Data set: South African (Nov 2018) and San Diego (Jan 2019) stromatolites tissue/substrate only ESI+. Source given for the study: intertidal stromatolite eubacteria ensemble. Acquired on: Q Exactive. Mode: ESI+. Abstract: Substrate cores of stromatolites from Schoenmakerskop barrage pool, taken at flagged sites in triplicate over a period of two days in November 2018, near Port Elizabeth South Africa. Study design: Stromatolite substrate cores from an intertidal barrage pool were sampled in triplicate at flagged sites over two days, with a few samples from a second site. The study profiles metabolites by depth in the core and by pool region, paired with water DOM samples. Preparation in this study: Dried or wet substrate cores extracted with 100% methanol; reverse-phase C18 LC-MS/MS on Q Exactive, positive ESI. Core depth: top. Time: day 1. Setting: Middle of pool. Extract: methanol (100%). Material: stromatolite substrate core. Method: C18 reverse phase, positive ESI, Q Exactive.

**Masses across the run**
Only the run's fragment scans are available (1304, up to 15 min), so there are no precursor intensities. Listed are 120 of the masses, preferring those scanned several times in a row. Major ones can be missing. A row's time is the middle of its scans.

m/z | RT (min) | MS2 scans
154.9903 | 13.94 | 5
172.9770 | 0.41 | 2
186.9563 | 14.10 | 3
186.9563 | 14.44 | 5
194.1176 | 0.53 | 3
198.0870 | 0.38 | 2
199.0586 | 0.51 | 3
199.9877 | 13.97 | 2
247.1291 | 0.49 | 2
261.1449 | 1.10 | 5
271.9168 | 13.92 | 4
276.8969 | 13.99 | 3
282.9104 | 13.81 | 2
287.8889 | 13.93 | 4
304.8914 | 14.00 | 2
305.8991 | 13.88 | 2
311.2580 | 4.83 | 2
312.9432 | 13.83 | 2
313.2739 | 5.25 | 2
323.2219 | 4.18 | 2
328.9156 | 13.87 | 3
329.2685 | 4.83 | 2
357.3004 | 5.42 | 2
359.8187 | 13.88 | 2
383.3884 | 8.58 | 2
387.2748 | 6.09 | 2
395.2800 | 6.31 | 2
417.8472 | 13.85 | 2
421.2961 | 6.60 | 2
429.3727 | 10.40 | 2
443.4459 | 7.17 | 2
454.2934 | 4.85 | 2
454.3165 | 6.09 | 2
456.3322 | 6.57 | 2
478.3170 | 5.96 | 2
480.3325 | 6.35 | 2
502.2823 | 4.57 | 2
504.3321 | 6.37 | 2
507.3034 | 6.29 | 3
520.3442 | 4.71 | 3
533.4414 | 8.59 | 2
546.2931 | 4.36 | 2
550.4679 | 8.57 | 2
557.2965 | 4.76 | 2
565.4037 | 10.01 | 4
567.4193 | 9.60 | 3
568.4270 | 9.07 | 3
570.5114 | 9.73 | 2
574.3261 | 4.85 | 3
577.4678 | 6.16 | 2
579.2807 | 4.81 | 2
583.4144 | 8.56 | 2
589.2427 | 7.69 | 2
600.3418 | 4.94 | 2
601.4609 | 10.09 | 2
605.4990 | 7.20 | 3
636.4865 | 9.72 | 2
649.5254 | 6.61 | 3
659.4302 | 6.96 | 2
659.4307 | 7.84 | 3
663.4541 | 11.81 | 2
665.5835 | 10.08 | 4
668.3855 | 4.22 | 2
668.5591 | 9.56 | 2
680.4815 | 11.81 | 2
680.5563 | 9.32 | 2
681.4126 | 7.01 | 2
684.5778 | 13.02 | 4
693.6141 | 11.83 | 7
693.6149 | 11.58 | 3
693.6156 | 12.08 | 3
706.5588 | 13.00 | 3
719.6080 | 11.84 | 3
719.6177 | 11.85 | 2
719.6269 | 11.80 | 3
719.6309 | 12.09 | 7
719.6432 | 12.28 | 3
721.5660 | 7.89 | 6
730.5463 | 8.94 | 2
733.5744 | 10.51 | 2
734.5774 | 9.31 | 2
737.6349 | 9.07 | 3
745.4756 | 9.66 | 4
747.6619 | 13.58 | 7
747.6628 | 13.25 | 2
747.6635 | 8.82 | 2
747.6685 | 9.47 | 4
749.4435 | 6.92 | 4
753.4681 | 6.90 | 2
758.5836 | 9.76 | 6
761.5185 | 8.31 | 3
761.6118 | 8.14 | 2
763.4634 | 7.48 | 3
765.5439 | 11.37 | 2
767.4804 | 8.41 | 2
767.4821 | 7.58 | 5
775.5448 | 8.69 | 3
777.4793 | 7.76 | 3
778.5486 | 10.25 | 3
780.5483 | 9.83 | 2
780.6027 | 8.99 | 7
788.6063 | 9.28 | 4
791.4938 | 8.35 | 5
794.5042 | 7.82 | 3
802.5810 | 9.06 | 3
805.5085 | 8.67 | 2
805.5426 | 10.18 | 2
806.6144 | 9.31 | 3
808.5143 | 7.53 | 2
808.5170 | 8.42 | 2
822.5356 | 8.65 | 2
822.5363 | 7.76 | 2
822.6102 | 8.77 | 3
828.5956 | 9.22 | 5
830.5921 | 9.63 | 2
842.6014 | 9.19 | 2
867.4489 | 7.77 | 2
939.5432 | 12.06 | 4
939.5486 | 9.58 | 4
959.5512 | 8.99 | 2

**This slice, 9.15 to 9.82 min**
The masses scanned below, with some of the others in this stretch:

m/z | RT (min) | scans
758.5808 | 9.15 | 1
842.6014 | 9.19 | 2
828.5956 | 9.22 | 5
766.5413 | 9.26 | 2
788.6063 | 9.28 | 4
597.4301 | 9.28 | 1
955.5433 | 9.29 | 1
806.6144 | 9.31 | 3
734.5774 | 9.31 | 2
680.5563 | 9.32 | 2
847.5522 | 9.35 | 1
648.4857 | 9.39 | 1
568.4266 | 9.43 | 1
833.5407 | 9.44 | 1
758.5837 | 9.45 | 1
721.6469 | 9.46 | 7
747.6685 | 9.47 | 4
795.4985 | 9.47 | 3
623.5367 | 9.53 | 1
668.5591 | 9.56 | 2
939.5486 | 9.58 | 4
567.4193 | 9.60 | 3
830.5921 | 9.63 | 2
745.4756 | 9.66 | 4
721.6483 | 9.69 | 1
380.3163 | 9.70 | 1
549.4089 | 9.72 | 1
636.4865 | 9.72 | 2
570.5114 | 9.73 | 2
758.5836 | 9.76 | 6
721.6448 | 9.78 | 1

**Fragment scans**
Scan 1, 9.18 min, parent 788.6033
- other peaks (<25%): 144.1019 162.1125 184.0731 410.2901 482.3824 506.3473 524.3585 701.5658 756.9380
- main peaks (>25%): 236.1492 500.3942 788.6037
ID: Small ions: 162.1125 C7H16NO3+, 144.1019 C7H14NO2+.

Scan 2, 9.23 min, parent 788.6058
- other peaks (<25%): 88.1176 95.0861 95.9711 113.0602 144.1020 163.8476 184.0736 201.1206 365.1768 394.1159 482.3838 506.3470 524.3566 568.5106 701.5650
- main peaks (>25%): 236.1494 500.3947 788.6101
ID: Ion formula probably C44H85NO8P+. What was isolated is the M+2 isotope of that ion.

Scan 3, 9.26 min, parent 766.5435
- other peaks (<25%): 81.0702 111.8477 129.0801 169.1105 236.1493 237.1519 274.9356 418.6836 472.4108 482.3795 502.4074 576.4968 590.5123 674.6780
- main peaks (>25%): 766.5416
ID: Tentatively CCCCCC=CCCCCCCCCCC(O)C(COC1OC(C(=O)O)C(O)C(O)C1O)NC(=O)C(O)CCCCCCCCCCCCCC or a related isomer (C41H77NO10, [M+Na]+). This ion alone may not settle the call.
Annotated peaks:
- 766.5416 = C41H77NNaO10+ (precursor)
- 590.5123 = C35H69NNaO4+
- 472.4108 = C29H55NNaO2+
- 236.1493 = C10H22NO5+
- 81.0702 = C6H9+

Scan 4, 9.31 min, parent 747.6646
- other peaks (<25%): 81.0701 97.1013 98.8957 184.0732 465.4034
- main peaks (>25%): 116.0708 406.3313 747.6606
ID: Small ions: 116.0708 C5H10NO2+, 97.1013 C7H13+, 81.0701 C6H9+.

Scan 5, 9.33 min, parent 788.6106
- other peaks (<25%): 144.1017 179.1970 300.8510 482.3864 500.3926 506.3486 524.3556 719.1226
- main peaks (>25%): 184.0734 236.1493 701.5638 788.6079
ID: Ion formula probably C44H85NO8P+. What was isolated is the M+2 isotope of that ion.

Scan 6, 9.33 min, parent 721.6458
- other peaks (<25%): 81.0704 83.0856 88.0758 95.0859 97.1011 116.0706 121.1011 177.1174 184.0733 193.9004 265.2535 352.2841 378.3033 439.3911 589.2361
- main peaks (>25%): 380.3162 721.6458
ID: Formula candidates: C44H85N2O5+, score 0.53. If C44H85N2O5+: peaks explained: 439.3911 C26H51N2O3+, 380.3162 C23H42NO3+, 352.2841 C21H38NO3+, 265.2535 C18H33O+, 121.1011 C9H13+, 116.0706 C5H10NO2+, 97.1011 C7H13+, 95.0859 C7H11+, 88.0758 C4H10NO+, 83.0856 C6H11+, 81.0704 C6H9+.

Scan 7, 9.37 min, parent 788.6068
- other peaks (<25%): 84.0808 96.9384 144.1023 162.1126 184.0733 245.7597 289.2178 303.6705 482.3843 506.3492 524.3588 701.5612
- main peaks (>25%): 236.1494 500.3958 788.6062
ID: Ion formula probably C44H85NO8P+. What was isolated is the M+2 isotope of that ion.

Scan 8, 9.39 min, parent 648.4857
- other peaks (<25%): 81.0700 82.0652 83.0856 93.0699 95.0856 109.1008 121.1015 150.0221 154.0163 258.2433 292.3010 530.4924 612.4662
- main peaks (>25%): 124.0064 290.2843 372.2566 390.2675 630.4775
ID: Ion C35H70NO7S+, likely [M+H]+ of C35H69NO7S; structure open.
Annotated peaks:
- 630.4775 = C35H68NO6S+
- 612.4662 = C35H66NO5S+
- 390.2675 = C20H40NO4S+
- 372.2566 = C20H38NO3S+
- 292.3010 = C20H38N+
- 290.2843 = C20H36N+
- 258.2433 = C15H32NO2+
- 154.0163 = C3H8NO4S+
- 150.0221 = C4H8NO3S+
- 124.0064 = C2H6NO3S+
- 121.1015 = C9H13+
- 109.1008 = C8H13+
- 95.0856 = C7H11+
- 93.0699 = C7H9+
- 83.0856 = C6H11+
- 82.0652 = C5H8N+
- 81.0700 = C6H9+

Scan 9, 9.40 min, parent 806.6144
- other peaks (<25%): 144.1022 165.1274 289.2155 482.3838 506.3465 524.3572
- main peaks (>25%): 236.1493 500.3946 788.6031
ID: Precursor loses H2O to 788.6031. Small ions: 144.1022 C7H14NO2+.

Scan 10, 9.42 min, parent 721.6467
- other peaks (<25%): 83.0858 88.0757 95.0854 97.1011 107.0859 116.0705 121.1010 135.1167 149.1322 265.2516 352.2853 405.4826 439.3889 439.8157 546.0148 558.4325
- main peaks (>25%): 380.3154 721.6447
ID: Formula candidates: C44H85N2O5+, score 0.43. Small ions: 149.1322 C11H17+, 135.1167 C10H15+, 121.1010 C9H13+, 116.0705 C5H10NO2+, 107.0859 C8H11+, 97.1011 C7H13+, 95.0854 C7H11+, 88.0757 C4H10NO+, 83.0858 C6H11+.

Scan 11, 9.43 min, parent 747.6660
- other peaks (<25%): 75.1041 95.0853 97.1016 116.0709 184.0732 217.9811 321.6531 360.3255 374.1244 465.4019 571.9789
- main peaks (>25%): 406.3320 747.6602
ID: Small ions: 116.0709 C5H10NO2+, 97.1016 C7H13+, 95.0853 C7H11+.

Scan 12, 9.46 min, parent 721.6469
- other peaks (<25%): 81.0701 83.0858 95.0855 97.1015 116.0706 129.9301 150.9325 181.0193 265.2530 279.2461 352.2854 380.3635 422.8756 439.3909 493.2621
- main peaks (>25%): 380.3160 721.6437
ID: Formula candidates: C44H85N2O5+, score 0.38. Small ions: 116.0706 C5H10NO2+, 97.1015 C7H13+, 95.0855 C7H11+, 83.0858 C6H11+, 81.0701 C6H9+.

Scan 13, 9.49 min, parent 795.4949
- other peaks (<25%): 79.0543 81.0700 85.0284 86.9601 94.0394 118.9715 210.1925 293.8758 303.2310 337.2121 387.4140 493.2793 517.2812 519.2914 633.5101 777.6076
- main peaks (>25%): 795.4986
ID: Ion formula probably C45H73NaO8P+. This ion alone may not settle the call.

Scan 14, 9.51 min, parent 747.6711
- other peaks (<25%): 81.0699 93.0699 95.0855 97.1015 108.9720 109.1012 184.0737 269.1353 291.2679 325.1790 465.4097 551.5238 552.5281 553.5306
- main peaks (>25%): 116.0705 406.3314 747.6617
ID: Small ions: 116.0705 C5H10NO2+, 109.1012 C8H13+, 97.1015 C7H13+, 95.0855 C7H11+, 93.0699 C7H9+, 81.0699 C6H9+.

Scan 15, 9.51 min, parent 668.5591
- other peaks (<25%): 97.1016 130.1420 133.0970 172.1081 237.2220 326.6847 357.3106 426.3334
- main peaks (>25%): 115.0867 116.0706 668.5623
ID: Formula candidates: C38H74N3O6+, score 0.08. Small ions: 172.1081 C7H14N3O2+, 133.0970 C5H13N2O2+, 116.0706 C5H10NO2+, 115.0867 C5H11N2O+.

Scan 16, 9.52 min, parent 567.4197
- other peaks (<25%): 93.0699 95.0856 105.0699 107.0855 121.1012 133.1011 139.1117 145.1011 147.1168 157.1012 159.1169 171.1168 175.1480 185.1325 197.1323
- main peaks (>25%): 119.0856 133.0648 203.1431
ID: Ion C40H55O2+, likely [M+H]+ of C40H54O2; structure open. Class: Prenol lipids.
Chance of each structure for C40H54O2 [M+H]+:
- 0.17 3'-Hydroxyechinenone, CC(C=CC=C(C)C=CC1=C(C)CC(O)CC1(C)C)=CC=CC=C(C)C=CC=C(C)C=CC1=C(C)C(=O)CCC1(C)C
- 0.10 4'-hydroxyechinenone, CC(C=CC=C(C)C=CC1=C(C)C(=O)CCC1(C)C)=CC=CC=C(C)C=CC=C(C)C=CC1=C(C)C(O)CCC1(C)C
- 0.04 CC(C=CC=C(C)C=CC1=C(C)C(=O)CCC1(C)C)=CC=CC=C(C)C=CC=C(C)C=CC1=C(C)CCC(O)C1(C)C
- 0.69 none of these
Annotated peaks:
- 203.1431 = C14H19O+
- 197.1323 = C15H17+
- 185.1325 = C14H17+
- 175.1480 = C13H19+
- 171.1168 = C13H15+
- 159.1169 = C12H15+
- 157.1012 = C12H13+
- 147.1168 = C11H15+
- 145.1011 = C11H13+
- 139.1117 = C9H15O+
- 133.1011 = C10H13+
- 133.0648 = C9H9O+
- 121.1012 = C9H13+
- 119.0856 = C9H11+
- 107.0855 = C8H11+
- 105.0699 = C8H9+
- 95.0856 = C7H11+
- 93.0699 = C7H9+

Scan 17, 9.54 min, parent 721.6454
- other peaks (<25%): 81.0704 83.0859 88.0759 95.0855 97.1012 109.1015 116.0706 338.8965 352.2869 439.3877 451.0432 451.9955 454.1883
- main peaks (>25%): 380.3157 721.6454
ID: Formula candidates: C44H85N2O5+, score 0.65. If C44H85N2O5+: fragment formulas: 439.3877 C26H51N2O3+, 380.3157 C23H42NO3+, 116.0706 C5H10NO2+, 109.1015 C8H13+, 97.1012 C7H13+, 95.0855 C7H11+, 88.0759 C4H10NO+, 83.0859 C6H11+, 81.0704 C6H9+.

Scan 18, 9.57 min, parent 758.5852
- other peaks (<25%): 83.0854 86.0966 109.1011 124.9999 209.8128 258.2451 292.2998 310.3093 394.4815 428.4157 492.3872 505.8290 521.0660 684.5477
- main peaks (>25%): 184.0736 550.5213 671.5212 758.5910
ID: Formula candidates: C46H81NO5P+, score 0.18. Small ions: 109.1011 C8H13+, 86.0966 C5H12N+, 83.0854 C6H11+.

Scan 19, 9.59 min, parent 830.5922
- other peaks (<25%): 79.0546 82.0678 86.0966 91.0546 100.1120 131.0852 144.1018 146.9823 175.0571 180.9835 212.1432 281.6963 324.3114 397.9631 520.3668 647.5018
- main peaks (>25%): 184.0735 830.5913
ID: Small ions: 144.1018 C7H14NO2+, 131.0852 C10H11+, 100.1120 C6H14N+, 91.0546 C7H7+, 86.0966 C5H12N+, 79.0546 C6H7+.

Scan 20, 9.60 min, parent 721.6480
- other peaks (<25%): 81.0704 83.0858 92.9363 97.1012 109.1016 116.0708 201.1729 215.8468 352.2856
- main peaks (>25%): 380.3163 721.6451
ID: Formula candidates: C44H85N2O5+, score 0.10. Small ions: 116.0708 C5H10NO2+, 109.1016 C8H13+, 97.1012 C7H13+, 83.0858 C6H11+, 81.0704 C6H9+.

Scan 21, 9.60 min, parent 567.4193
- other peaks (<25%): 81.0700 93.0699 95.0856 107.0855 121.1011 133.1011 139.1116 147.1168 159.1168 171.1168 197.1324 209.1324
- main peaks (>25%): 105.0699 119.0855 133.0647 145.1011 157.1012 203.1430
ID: Ion C40H55O2+, likely [M+H]+ of C40H54O2; structure open.
Chance of each structure for C40H54O2 [M+H]+:
- 0.17 3'-Hydroxyechinenone, CC(C=CC=C(C)C=CC1=C(C)CC(O)CC1(C)C)=CC=CC=C(C)C=CC=C(C)C=CC1=C(C)C(=O)CCC1(C)C
- 0.10 4'-hydroxyechinenone, CC(C=CC=C(C)C=CC1=C(C)C(=O)CCC1(C)C)=CC=CC=C(C)C=CC=C(C)C=CC1=C(C)C(O)CCC1(C)C
- 0.04 CC(C=CC=C(C)C=CC1=C(C)C(=O)CCC1(C)C)=CC=CC=C(C)C=CC=C(C)C=CC1=C(C)CCC(O)C1(C)C
- 0.69 none of these
Annotated peaks:
- 209.1324 = C16H17+
- 203.1430 = C14H19O+
- 197.1324 = C15H17+
- 171.1168 = C13H15+
- 159.1168 = C12H15+
- 157.1012 = C12H13+
- 147.1168 = C11H15+
- 145.1011 = C11H13+
- 139.1116 = C9H15O+
- 133.1011 = C10H13+
- 133.0647 = C9H9O+
- 121.1011 = C9H13+
- 119.0855 = C9H11+
- 107.0855 = C8H11+
- 105.0699 = C8H9+
- 95.0856 = C7H11+
- 93.0699 = C7H9+
- 81.0700 = C6H9+

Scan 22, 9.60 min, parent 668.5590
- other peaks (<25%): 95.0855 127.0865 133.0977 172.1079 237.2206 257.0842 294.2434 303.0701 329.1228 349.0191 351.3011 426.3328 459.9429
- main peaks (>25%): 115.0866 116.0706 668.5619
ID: Small ions: 172.1079 C7H14N3O2+, 133.0977 C5H13N2O2+, 127.0865 C6H11N2O+, 116.0706 C5H10NO2+, 115.0866 C5H11N2O+, 95.0855 C7H11+.

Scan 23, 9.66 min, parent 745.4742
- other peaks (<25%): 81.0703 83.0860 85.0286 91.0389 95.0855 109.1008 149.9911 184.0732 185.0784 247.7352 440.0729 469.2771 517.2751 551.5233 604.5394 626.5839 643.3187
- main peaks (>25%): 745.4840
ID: Small ions: 109.1008 C8H13+, 95.0855 C7H11+, 91.0389 C3H7O3+, 85.0286 C4H5O2+, 83.0860 C6H11+, 81.0703 C6H9+.

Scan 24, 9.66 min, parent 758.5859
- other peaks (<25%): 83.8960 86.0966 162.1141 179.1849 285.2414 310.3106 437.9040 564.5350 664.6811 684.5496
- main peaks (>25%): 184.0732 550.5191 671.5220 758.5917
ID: Formula candidates: C46H81NO5P+, score 0.25. Small ions: 86.0966 C5H12N+.

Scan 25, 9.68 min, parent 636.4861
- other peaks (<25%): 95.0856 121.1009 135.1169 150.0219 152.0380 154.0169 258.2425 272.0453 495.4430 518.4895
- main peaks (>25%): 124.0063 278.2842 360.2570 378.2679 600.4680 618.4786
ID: Ion C34H70NO7S+, likely [M+H]+ of C34H69NO7S; structure open.
Annotated peaks:
- 618.4786 = C34H68NO6S+
- 600.4680 = C34H66NO5S+
- 495.4430 = C31H59O4+
- 378.2679 = C19H40NO4S+
- 360.2570 = C19H38NO3S+
- 278.2842 = C19H36N+
- 258.2425 = C15H32NO2+
- 154.0169 = C3H8NO4S+
- 152.0380 = C4H10NO3S+
- 150.0219 = C4H8NO3S+
- 135.1169 = C10H15+
- 124.0063 = C2H6NO3S+
- 121.1009 = C9H13+
- 95.0856 = C7H11+

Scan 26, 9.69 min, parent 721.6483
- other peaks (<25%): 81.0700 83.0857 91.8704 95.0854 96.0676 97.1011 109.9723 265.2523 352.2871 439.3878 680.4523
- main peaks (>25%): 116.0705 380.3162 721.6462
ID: Small ions: 116.0705 C5H10NO2+, 97.1011 C7H13+, 95.0854 C7H11+, 83.0857 C6H11+, 81.0700 C6H9+.

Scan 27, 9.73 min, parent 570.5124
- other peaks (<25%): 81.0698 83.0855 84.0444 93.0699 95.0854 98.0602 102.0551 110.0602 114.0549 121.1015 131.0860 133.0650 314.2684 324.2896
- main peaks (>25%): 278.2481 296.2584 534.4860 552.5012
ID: Tentatively the lipid Cer 34:1;O4 (C34H67NO5, [M+H]+).
Annotated peaks:
- 552.5012 = C34H66NO4+
- 534.4860 = C34H64NO3+
- 324.2896 = C20H38NO2+
- 314.2684 = C18H36NO3+
- 296.2584 = C18H34NO2+
- 278.2481 = C18H32NO+
- 133.0650 = C9H9O+
- 131.0860 = C10H11+
- 121.1015 = C9H13+
- 114.0549 = C5H8NO2+
- 110.0602 = C6H8NO+
- 102.0551 = C4H8NO2+
- 98.0602 = C5H8NO+
- 95.0854 = C7H11+
- 93.0699 = C7H9+
- 84.0444 = C4H6NO+
- 83.0855 = C6H11+
- 81.0698 = C6H9+

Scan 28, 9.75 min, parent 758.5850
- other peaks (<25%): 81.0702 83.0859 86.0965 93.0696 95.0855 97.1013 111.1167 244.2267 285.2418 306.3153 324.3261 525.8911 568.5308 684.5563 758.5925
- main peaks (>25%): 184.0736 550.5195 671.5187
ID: Formula candidates: C46H81NO5P+, score 0.22. Small ions: 111.1167 C8H15+, 97.1013 C7H13+, 95.0855 C7H11+, 86.0965 C5H12N+, 83.0859 C6H11+, 81.0702 C6H9+.

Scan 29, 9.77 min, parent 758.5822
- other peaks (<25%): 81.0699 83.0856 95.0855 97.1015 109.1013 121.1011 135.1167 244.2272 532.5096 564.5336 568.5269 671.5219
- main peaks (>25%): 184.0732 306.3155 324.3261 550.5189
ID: Small ions: 109.1013 C8H13+, 95.0855 C7H11+, 83.0856 C6H11+, 81.0699 C6H9+.

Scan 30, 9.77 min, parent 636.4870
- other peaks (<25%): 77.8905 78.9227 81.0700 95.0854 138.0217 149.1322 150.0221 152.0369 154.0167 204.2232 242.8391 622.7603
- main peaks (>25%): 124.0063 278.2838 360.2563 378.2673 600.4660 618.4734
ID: Ion C34H70NO7S+, likely [M+H]+ of C34H69NO7S; structure open.
Annotated peaks:
- 600.4660 = C34H66NO5S+
- 378.2673 = C19H40NO4S+
- 360.2563 = C19H38NO3S+
- 278.2838 = C19H36N+
- 154.0167 = C3H8NO4S+
- 152.0369 = C4H10NO3S+
- 150.0221 = C4H8NO3S+
- 149.1322 = C11H17+
- 138.0217 = C3H8NO3S+
- 124.0063 = C2H6NO3S+
- 95.0854 = C7H11+
- 81.0700 = C6H9+

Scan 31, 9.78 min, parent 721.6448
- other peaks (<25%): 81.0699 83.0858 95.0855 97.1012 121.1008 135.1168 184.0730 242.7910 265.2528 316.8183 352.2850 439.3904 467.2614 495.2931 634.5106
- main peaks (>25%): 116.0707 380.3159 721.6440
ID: Formula candidates: C44H85N2O5+, score 0.32. Small ions: 135.1168 C10H15+, 121.1008 C9H13+, 116.0707 C5H10NO2+, 97.1012 C7H13+, 95.0855 C7H11+, 83.0858 C6H11+, 81.0699 C6H9+.

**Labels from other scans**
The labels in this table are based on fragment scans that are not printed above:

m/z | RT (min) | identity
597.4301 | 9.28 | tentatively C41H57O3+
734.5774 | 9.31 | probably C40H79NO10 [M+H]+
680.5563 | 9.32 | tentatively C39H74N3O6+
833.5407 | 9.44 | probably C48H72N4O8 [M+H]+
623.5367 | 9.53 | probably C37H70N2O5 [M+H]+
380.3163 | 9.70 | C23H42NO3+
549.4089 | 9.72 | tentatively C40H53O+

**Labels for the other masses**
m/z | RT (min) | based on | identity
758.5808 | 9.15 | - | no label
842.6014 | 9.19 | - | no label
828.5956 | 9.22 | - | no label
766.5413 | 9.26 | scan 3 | tentatively CCCCCC=CCCCCCCCCCC(O)C(COC1OC(C(=O)O)C(O)C(O)C1O)NC(=O)C(O)CCCCCCCCCCCCCC or an isomer, C41H77NO10 [M+Na]+
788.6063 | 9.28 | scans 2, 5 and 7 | perhaps an isotope peak of C44H85NO8P+
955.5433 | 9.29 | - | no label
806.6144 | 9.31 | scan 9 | no label
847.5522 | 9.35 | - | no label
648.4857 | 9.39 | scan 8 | probably C35H69NO7S [M+H]+
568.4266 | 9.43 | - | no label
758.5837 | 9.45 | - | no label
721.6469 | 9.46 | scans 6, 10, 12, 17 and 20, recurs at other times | no label (perhaps background, or a peak's tail)
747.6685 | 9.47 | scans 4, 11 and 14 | no label
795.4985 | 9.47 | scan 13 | tentatively C45H73NaO8P+
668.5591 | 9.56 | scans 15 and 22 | no label
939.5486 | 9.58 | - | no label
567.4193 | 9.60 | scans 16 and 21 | probably C40H54O2 [M+H]+
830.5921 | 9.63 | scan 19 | no label
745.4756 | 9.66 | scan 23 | no label
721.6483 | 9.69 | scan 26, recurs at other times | no label (perhaps background, or a peak's tail)
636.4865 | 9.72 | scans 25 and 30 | probably C34H69NO7S [M+H]+
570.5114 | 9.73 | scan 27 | tentatively Cer 34:1;O4, C34H67NO5 [M+H]+
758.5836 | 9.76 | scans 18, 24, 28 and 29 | no label
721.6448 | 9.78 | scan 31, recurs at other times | no label (perhaps background, or a peak's tail)